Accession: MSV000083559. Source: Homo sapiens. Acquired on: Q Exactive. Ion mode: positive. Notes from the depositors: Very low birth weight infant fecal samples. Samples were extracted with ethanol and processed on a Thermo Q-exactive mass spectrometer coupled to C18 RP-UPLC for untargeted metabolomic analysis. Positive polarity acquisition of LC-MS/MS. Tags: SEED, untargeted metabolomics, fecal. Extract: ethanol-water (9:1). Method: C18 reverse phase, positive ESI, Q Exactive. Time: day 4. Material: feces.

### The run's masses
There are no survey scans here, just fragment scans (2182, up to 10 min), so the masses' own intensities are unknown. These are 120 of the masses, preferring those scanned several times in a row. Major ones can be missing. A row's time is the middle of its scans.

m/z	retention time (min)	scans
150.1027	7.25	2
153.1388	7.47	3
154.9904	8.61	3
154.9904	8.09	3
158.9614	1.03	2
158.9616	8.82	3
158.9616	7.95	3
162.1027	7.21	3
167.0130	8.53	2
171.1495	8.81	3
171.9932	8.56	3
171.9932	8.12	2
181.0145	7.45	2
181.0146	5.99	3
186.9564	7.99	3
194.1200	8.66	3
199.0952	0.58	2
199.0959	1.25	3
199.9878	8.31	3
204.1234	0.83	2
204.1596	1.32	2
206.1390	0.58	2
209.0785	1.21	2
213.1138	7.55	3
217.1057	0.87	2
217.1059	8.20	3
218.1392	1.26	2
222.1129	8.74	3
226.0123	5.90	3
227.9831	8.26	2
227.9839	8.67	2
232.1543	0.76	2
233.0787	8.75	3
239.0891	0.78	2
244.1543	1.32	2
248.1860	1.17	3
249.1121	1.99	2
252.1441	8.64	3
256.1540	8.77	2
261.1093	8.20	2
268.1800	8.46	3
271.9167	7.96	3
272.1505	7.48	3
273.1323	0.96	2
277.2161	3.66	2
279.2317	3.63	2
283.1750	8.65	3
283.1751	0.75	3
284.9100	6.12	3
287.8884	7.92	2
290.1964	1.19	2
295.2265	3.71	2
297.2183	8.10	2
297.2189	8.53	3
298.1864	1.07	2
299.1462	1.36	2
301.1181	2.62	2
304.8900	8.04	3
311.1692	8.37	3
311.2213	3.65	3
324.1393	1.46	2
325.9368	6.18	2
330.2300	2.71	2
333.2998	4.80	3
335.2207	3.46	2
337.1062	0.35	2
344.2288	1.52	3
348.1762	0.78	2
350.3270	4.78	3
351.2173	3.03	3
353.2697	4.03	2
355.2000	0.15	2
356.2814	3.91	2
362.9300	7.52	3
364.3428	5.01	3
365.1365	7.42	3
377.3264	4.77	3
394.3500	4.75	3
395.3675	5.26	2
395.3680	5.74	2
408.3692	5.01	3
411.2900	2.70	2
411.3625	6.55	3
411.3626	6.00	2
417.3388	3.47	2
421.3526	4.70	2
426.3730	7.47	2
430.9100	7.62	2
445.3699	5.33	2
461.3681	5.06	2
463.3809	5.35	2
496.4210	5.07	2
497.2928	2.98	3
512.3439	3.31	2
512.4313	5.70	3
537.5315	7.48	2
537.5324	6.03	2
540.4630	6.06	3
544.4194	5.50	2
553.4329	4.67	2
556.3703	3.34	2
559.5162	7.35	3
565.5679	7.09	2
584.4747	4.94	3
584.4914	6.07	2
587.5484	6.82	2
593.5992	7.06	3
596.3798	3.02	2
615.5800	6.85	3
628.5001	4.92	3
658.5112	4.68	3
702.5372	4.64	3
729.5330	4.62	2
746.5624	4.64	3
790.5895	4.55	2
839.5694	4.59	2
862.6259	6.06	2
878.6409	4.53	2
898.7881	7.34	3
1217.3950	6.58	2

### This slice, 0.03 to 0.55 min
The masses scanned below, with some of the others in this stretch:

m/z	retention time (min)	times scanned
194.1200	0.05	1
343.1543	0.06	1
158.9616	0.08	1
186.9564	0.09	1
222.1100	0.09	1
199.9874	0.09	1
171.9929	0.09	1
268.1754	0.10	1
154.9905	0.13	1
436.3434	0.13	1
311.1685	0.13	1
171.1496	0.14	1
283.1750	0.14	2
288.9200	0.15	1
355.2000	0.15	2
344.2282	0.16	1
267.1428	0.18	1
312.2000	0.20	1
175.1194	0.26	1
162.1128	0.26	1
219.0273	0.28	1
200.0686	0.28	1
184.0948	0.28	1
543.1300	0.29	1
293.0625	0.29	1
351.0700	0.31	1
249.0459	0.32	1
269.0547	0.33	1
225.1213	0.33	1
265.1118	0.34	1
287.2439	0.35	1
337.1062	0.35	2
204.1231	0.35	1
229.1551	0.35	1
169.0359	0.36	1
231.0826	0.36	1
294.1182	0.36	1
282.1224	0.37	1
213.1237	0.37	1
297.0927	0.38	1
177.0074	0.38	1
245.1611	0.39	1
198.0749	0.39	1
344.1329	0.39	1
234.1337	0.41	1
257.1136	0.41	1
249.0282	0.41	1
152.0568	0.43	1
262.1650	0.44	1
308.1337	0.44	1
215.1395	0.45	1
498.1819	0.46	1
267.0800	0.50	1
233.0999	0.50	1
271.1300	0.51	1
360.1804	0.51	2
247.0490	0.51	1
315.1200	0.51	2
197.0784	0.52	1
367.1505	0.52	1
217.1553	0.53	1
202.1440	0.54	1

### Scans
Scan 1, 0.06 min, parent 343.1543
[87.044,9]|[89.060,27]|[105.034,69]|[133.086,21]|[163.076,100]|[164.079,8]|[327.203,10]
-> Composition C20H23O5+; not identified further. Confidence 1.00. Class: Benzene and substituted derivatives.
Fragment ions:
  m/z 87.044 C4H7O2+
  m/z 105.034 C7H5O+
  m/z 163.076 C10H11O2+

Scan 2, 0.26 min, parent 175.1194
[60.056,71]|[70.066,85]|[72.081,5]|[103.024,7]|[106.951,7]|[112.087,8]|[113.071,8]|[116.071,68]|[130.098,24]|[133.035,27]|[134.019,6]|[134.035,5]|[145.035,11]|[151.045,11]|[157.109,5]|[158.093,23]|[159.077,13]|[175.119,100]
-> [M+H]+ of C6H14N4O2. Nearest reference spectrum Arginine, N=C(N)NCCCC(N)C(=O)O; the fit is partial, so an isomer is as likely.
Fragment ions:
  m/z 70.066 C4H8N+
  m/z 72.081 C4H10N+
  m/z 112.087 C5H10N3+ (CH5NO2 lost)
  m/z 113.071 C5H9N2O+ (CH6N2O lost)
  m/z 116.071 C5H10NO2+ (CH5N3 lost)
  m/z 130.098 C5H12N3O+ (CH3NO lost)
  m/z 157.109 C6H13N4O+ (H2O lost)
  m/z 158.093 C6H12N3O2+ (NH3 lost)
  m/z 175.119 C6H15N4O2+ (precursor)

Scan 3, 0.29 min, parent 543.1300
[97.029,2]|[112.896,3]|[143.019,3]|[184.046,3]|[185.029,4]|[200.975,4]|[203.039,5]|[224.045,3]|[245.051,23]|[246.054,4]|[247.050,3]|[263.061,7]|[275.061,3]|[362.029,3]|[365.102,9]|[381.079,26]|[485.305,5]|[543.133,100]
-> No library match. No confident formula. Precursor loses C6H10O5 to 381.079. Small ions: 97.029 C5H5O2+.

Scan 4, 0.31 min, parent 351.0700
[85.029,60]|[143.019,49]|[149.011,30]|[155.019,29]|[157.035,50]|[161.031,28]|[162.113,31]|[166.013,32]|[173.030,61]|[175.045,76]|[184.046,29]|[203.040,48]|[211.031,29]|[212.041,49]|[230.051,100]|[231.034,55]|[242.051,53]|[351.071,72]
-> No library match. No confident formula. Small ions: 85.029 C4H5O2+.

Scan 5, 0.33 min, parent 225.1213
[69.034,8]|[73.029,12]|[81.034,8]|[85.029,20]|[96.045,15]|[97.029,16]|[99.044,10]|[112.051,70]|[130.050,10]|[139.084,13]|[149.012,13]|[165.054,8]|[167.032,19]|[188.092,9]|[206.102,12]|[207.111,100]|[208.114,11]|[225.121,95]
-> Tentative composition C9H18N2NaO3+. Confidence 0.68.
Candidates for C9H18N2O3 [M+Na]+, with the chance of each:
  Ala-Leu, CC(C)CC(NC(=O)C(C)N)C(=O)O (26%)
  N2-acetyl,N6-methyllysine, CNCCCCC(NC(C)=O)C(=O)O (5%)
  none of these (69%)
Fragment ions:
  m/z 69.034 C4H5O+
  m/z 73.029 C3H5O2+
  m/z 81.034 C5H5O+
  m/z 85.029 C4H5O2+
  m/z 96.045 C5H6NO+
  m/z 97.029 C5H5O2+
  m/z 99.044 C5H7O2+
  m/z 130.050 C5H8NO3+ (C4H10NNa lost)
  m/z 139.084 C5H12N2NaO+ (C4H6O2 lost)
  m/z 207.111 C9H16N2NaO2+ (H2O lost)
  m/z 225.121 C9H18N2NaO3+ (precursor)

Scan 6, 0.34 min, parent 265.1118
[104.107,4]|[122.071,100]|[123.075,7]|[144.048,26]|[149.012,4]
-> Composition C12H17N4OS+; not identified further. Confidence 1.00. Class: Diazines.
Fragment ions:
  m/z 122.071 C6H8N3+
  m/z 144.048 C6H10NOS+

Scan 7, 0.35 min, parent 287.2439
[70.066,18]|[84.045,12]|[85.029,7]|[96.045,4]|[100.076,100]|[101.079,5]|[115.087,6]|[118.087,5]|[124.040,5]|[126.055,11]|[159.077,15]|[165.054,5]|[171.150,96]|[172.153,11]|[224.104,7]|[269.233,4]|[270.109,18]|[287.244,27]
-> Tentatively N1,N12-Diacetylspermine, CC(=O)NCCCNCCCCNCCCNC(C)=O (C14H30N4O2, [M+H]+). Confidence 0.69. Class: Carboximidic acids and derivatives.
Candidates for C14H30N4O2 [M+H]+, with the chance of each:
  N1,N12-Diacetylspermine, CC(=O)NCCCNCCCCNCCCNC(C)=O (69%)
  none of these (31%)
Fragment ions:
  m/z 70.066 C4H8N+
  m/z 84.045 C4H6NO+
  m/z 85.029 C4H5O2+
  m/z 96.045 C5H6NO+
  m/z 100.076 C5H10NO+
  m/z 115.087 C5H11N2O+
  m/z 118.087 C5H12NO2+
  m/z 124.040 C6H6NO2+
  m/z 126.055 C6H8NO2+
  m/z 171.150 C9H19N2O+
  m/z 269.233 C14H29N4O+ (H2O lost)
  m/z 287.244 C14H31N4O2+ (precursor)

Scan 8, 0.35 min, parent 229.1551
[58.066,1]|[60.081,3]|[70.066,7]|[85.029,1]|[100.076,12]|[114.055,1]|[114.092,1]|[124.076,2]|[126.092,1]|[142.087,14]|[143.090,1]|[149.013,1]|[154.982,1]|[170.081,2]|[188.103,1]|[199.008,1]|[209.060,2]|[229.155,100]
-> Tentatively Tmap, CC(C(=O)N1CCCC1C(=O)[O-])[N+](C)(C)C (C11H21N2O3, [M]+). Confidence 0.67. Class: Carboxylic acids and derivatives.
Candidates for C11H20N2O3 [M]+, with the chance of each:
  Tmap, CC(C(=O)N1CCCC1C(=O)[O-])[N+](C)(C)C (67%)
  none of these (33%)
Fragment ions:
  m/z 58.066 C3H8N+
  m/z 60.081 C3H10N+
  m/z 70.066 C4H8N+
  m/z 85.029 C4H5O2+
  m/z 100.076 C5H10NO+
  m/z 114.055 C5H8NO2+
  m/z 114.092 C6H12NO+
  m/z 124.076 C7H10NO+
  m/z 126.092 C7H12NO+
  m/z 142.087 C7H12NO2+ (C4H9NO lost)
  m/z 170.081 C8H12NO3+ (C3H9N lost)
  m/z 229.155 C11H21N2O3+ (precursor)

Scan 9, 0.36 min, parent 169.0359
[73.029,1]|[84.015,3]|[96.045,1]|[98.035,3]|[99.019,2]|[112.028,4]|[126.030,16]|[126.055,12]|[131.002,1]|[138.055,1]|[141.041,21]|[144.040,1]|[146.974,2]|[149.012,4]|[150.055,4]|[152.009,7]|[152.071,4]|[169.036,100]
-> Tentatively Uric acid, O=c1[nH]c(=O)c2[nH]c(O)nc2[nH]1 (C5H4N4O3, [M+H]+). Confidence 0.50.
Candidates for C5H4N4O3 [M+H]+, with the chance of each:
  Uric acid, O=c1[nH]c(=O)c2[nH]c(O)nc2[nH]1 (50%)
  2,4-dihydro-1H-pyrazolo[4,3-d]pyrimidine-3,5,7-trione, O=c1[nH]c(=O)c2[nH][nH]c(=O)c2[nH]1 (4%)
  none of these (46%)
Fragment ions:
  m/z 73.029 C3H5O2+ (C2N4O lost)
  m/z 98.035 C3H4N3O+ (C2HNO2 lost)
  m/z 99.019 C3H3N2O2+ (C2H2N2O lost)
  m/z 126.030 C4H4N3O2+ (HNCO lost)
  m/z 141.041 C4H5N4O2+ (CO lost)
  m/z 169.036 C5H5N4O3+ (precursor)

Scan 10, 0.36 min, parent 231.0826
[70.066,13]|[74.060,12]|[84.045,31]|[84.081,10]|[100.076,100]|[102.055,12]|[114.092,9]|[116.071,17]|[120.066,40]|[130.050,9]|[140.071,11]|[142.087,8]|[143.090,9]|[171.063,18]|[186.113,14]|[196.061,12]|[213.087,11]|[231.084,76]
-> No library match. Formula candidates: C5H15N2O8+ 0.09.

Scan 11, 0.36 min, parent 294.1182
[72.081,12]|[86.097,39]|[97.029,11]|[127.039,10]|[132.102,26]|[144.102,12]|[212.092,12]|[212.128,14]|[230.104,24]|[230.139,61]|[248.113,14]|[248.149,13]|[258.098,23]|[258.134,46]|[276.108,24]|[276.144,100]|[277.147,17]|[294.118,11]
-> Tentative composition C11H20NO8+.

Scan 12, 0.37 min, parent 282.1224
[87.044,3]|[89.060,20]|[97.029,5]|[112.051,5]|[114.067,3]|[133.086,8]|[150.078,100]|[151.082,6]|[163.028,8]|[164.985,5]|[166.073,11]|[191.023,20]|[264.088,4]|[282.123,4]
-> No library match. No confident formula. Small ions: 133.086 C6H13O3+, 89.060 C4H9O2+.

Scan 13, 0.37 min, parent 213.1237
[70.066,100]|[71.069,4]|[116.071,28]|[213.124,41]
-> Likely Pro-Pro, O=C(O)C1CCCN1C(=O)C1CCCN1 or a close isomer (C10H16N2O3, [M+H]+). Confidence 0.74.
Fragment ions:
  m/z 70.066 C4H8N+
  m/z 116.071 C5H10NO2+ (C5H7NO lost)
  m/z 213.124 C10H17N2O3+ (precursor)

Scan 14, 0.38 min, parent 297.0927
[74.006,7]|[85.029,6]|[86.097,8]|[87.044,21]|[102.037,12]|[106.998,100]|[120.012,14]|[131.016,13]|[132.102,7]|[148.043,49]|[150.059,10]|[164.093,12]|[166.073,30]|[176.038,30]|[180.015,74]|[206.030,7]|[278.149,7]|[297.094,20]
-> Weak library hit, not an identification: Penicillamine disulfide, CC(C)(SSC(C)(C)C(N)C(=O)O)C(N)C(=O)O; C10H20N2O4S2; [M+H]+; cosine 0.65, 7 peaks. No confident formula. Small ions: 87.044 C4H7O2+, 86.097 C5H12N+, 85.029 C4H5O2+.

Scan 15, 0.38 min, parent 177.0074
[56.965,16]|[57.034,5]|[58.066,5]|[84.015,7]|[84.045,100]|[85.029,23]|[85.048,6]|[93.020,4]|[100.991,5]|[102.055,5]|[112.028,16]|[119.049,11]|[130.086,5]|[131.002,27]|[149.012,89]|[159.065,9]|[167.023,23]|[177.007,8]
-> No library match. No confident formula. Precursor loses CO to 149.012, CH2O2 to 131.002. Small ions: 85.029 C4H5O2+, 84.045 C4H6NO+.

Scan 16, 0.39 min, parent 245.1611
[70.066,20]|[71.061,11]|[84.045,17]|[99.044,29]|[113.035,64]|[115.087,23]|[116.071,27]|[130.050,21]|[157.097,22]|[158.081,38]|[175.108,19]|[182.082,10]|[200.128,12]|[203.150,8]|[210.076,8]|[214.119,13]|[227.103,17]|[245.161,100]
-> Likely formula C10H20N4O3 ([M+H]+, ion C10H21N4O3+). Confidence 0.86. Class: Carboxylic acids and derivatives.
Candidates for C10H20N4O3 [M+H]+, with the chance of each:
  CN=C(NC)NCCCC(NC(C)=O)C(=O)O (in silico) (21%)
  none of these (79%)
Fragment ions:
  m/z 70.066 C4H8N+
  m/z 71.061 C3H7N2+
  m/z 84.045 C4H6NO+
  m/z 99.044 C5H7O2+
  m/z 113.035 C4H5N2O2+
  m/z 115.087 C5H11N2O+
  m/z 116.071 C5H10NO2+
  m/z 130.050 C5H8NO3+
  m/z 157.097 C7H13N2O2+ (C3H8N2O lost)
  m/z 158.081 C7H12NO3+ (C3H9N3 lost)
  m/z 175.108 C7H15N2O3+ (C3H6N2 lost)
  m/z 203.150 C8H19N4O2+ (C2H2O lost)
  m/z 214.119 C9H16N3O3+ (CH5N lost)
  m/z 245.161 C10H21N4O3+ (precursor)

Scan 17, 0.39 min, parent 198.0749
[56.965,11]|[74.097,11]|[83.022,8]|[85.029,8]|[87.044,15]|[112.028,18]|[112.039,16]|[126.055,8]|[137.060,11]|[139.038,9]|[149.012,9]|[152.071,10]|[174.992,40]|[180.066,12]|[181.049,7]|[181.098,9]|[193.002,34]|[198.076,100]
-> Reads as calcium adduct ion (CaC3H16N3O4+). Confidence 0.56.

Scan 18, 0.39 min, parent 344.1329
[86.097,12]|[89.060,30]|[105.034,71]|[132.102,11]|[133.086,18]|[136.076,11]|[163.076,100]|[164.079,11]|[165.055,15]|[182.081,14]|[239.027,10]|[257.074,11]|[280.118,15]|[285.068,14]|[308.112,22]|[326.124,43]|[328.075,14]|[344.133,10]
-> Likely N-Fructosyl tyrosine, O=C(O)C(Cc1ccc(O)cc1)NCC1(O)OC(CO)C(O)C1O or a close isomer (C15H21NO8, [M+H]+). This scan alone may not settle the call. Confidence 0.73.
Candidates for C15H21NO8 [M+H]+, with the chance of each:
  N-Fructosyl tyrosine, O=C(O)C(Cc1ccc(O)cc1)NCC1(O)OC(CO)C(O)C1O (29%)
  N-(1-deoxy-fructopyranos-1-yl)-tyrosine betaine, O=C(O)C(Cc1ccc(O)cc1)NCC1(O)OCC(O)C(O)C1O (15%)
  O=C(O)C(Cc1ccc(O)cc1)NCC(=O)C(O)C(O)C(O)CO (7%)
  NC(Cc1ccc(O)cc1)C(=O)OCC1OC(O)(CO)C(O)C1O (4%)
  O=C(O)C(Cc1ccc(O)cc1)NC1(CO)OC(CO)C(O)C1O (3%)
  none of these (42%)
Fragment ions:
  m/z 86.097 C5H12N+
  m/z 89.060 C4H9O2+
  m/z 105.034 C7H5O+
  m/z 132.102 C6H14NO2+
  m/z 133.086 C6H13O3+
  m/z 136.076 C8H10NO+
  m/z 163.076 C10H11O2+
  m/z 165.055 C9H9O3+
  m/z 182.081 C9H12NO3+
  m/z 280.118 C14H18NO5+ (CH2O2 + H2O lost)
  m/z 308.112 C15H18NO6+ (2 H2O lost)
  m/z 326.124 C15H20NO7+ (H2O lost)
  m/z 344.133 C15H22NO8+ (precursor)

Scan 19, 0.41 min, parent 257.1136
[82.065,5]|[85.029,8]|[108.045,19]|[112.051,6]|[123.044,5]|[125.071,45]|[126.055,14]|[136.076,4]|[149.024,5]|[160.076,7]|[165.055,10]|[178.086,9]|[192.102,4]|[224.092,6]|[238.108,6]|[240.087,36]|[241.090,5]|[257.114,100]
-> Tentatively 1-(beta-Ribofuranosyl)-1,4-dihydronicotinamide, NC(=O)C1=CN(C2OC(CO)C(O)C2O)C=CC1 (C11H16N2O5, [M+H]+). Confidence 0.57.
Candidates for C11H16N2O5 [M+H]+, with the chance of each:
  1-(beta-Ribofuranosyl)-1,4-dihydronicotinamide, NC(=O)C1=CN(C2OC(CO)C(O)C2O)C=CC1 (57%)
  NC(=O)C1=CN(C2(O)COC(CO)C2O)C=CC1 (5%)
  none of these (38%)
Fragment ions:
  m/z 82.065 C5H8N+
  m/z 85.029 C4H5O2+
  m/z 108.045 C6H6NO+
  m/z 123.044 C7H7O2+
  m/z 125.071 C6H9N2O+
  m/z 126.055 C6H8NO2+
  m/z 136.076 C8H10NO+
  m/z 149.024 C8H5O3+
  m/z 160.076 C10H10NO+
  m/z 165.055 C9H9O3+ (C2H8N2O2 lost)
  m/z 178.086 C10H12NO2+ (CH5NO3 lost)
  m/z 240.087 C11H14NO5+ (NH3 lost)
  m/z 257.114 C11H17N2O5+ (precursor)

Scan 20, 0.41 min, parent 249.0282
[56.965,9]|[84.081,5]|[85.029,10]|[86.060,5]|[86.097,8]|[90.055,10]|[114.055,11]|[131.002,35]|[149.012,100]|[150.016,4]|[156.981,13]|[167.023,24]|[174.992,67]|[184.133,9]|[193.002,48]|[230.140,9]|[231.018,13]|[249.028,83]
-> Reads as metal adduct ion. Confidence 0.68.

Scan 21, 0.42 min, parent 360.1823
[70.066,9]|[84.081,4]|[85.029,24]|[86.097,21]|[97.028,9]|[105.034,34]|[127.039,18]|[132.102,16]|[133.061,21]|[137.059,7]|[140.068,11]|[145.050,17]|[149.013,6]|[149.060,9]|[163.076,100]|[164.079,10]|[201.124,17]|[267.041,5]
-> Tentative composition C20H26NO5+. Confidence 0.59.
Fragment ions:
  m/z 70.066 C4H8N+
  m/z 85.029 C4H5O2+
  m/z 86.097 C5H12N+
  m/z 97.028 C5H5O2+
  m/z 105.034 C7H5O+
  m/z 127.039 C6H7O3+
  m/z 132.102 C6H14NO2+
  m/z 137.059 C8H9O2+
  m/z 145.050 C6H9O4+
  m/z 149.060 C9H9O2+
  m/z 163.076 C10H11O2+

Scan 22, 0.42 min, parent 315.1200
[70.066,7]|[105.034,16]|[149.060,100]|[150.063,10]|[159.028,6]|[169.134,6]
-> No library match. Formula candidates: C13H19N2O7+ 0.20. Small ions: 70.066 C4H8N+.

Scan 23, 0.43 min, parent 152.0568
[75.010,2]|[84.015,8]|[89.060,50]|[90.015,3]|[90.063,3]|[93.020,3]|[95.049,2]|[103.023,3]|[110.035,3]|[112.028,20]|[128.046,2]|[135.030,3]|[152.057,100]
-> Tentative composition C5H6N5O+.

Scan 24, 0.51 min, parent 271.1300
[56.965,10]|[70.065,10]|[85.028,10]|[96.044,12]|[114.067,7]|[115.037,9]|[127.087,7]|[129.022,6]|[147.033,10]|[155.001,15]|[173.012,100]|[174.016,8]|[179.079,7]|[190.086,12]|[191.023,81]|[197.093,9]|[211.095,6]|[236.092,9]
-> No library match. No confident formula. Small ions: 85.028 C4H5O2+, 70.065 C4H8N+.

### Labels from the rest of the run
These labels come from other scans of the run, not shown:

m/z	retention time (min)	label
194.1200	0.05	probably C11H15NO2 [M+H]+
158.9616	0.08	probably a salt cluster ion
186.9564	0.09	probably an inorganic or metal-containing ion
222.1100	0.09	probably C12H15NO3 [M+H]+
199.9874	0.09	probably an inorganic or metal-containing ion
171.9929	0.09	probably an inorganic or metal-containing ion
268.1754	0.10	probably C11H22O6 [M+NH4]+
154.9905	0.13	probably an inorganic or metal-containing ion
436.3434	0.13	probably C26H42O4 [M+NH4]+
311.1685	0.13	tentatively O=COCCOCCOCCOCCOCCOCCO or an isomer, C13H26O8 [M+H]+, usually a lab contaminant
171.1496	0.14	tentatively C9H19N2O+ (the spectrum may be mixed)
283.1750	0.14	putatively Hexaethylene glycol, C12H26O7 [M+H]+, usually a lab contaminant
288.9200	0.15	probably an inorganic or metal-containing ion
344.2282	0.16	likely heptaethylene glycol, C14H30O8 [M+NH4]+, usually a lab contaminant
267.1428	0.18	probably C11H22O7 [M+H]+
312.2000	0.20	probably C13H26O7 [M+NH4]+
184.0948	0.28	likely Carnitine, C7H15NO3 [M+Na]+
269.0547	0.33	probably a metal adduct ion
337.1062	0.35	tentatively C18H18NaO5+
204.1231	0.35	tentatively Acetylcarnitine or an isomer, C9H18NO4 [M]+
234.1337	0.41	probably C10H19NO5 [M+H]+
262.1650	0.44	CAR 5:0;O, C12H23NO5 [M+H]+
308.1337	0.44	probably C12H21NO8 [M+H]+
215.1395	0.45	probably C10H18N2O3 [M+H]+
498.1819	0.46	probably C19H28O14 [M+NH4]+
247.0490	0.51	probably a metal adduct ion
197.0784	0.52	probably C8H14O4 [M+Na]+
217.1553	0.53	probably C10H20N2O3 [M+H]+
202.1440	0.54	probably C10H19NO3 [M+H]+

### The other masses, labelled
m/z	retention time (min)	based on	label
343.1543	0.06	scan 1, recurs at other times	C20H23O5+ (perhaps background, or a peak's tail)
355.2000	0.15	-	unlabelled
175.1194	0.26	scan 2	tentatively Arginine or an isomer, C6H14N4O2 [M+H]+
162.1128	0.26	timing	probably [M+H]+ of the molecule that gives 184.0948 (likely Carnitine)
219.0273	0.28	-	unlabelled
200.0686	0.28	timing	probably [M+K]+ of the molecule that gives 184.0948 (likely Carnitine)
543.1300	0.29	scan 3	unlabelled
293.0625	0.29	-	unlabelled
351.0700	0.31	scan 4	unlabelled
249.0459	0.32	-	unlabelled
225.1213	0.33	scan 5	tentatively C9H18N2NaO3+
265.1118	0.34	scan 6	C12H17N4OS+
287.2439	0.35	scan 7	tentatively N1,N12-Diacetylspermine, C14H30N4O2 [M+H]+
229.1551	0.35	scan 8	tentatively Tmap, C11H21N2O3 [M]+
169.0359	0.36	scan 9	tentatively Uric acid, C5H4N4O3 [M+H]+
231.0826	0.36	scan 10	unlabelled
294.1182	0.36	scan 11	tentatively C11H20NO8+
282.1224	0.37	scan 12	unlabelled
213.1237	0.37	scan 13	likely Pro-Pro or an isomer, C10H16N2O3 [M+H]+
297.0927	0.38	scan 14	unlabelled
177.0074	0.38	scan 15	unlabelled
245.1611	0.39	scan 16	probably C10H20N4O3 [M+H]+
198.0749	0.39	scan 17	probably a calcium adduct ion
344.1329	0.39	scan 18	likely N-Fructosyl tyrosine or an isomer, C15H21NO8 [M+H]+
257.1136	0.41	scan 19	tentatively 1-(beta-Ribofuranosyl)-1,4-dihydronicotinamide, C11H16N2O5 [M+H]+
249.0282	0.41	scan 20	probably a metal adduct ion
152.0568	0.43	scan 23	tentatively C5H6N5O+
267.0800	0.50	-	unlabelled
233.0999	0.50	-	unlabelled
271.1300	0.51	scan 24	unlabelled
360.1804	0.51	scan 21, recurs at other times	tentatively C20H26NO5+ (perhaps background, or a peak's tail)
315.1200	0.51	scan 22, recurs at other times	unlabelled (perhaps background, or a peak's tail)
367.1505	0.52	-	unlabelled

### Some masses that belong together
- At 0.28 min, 3 masses probably come from one molecule, likely Carnitine (C7H15NO3): 184.0948 [M+Na]+, 162.1128 [M+H]+ and 200.0686 [M+K]+.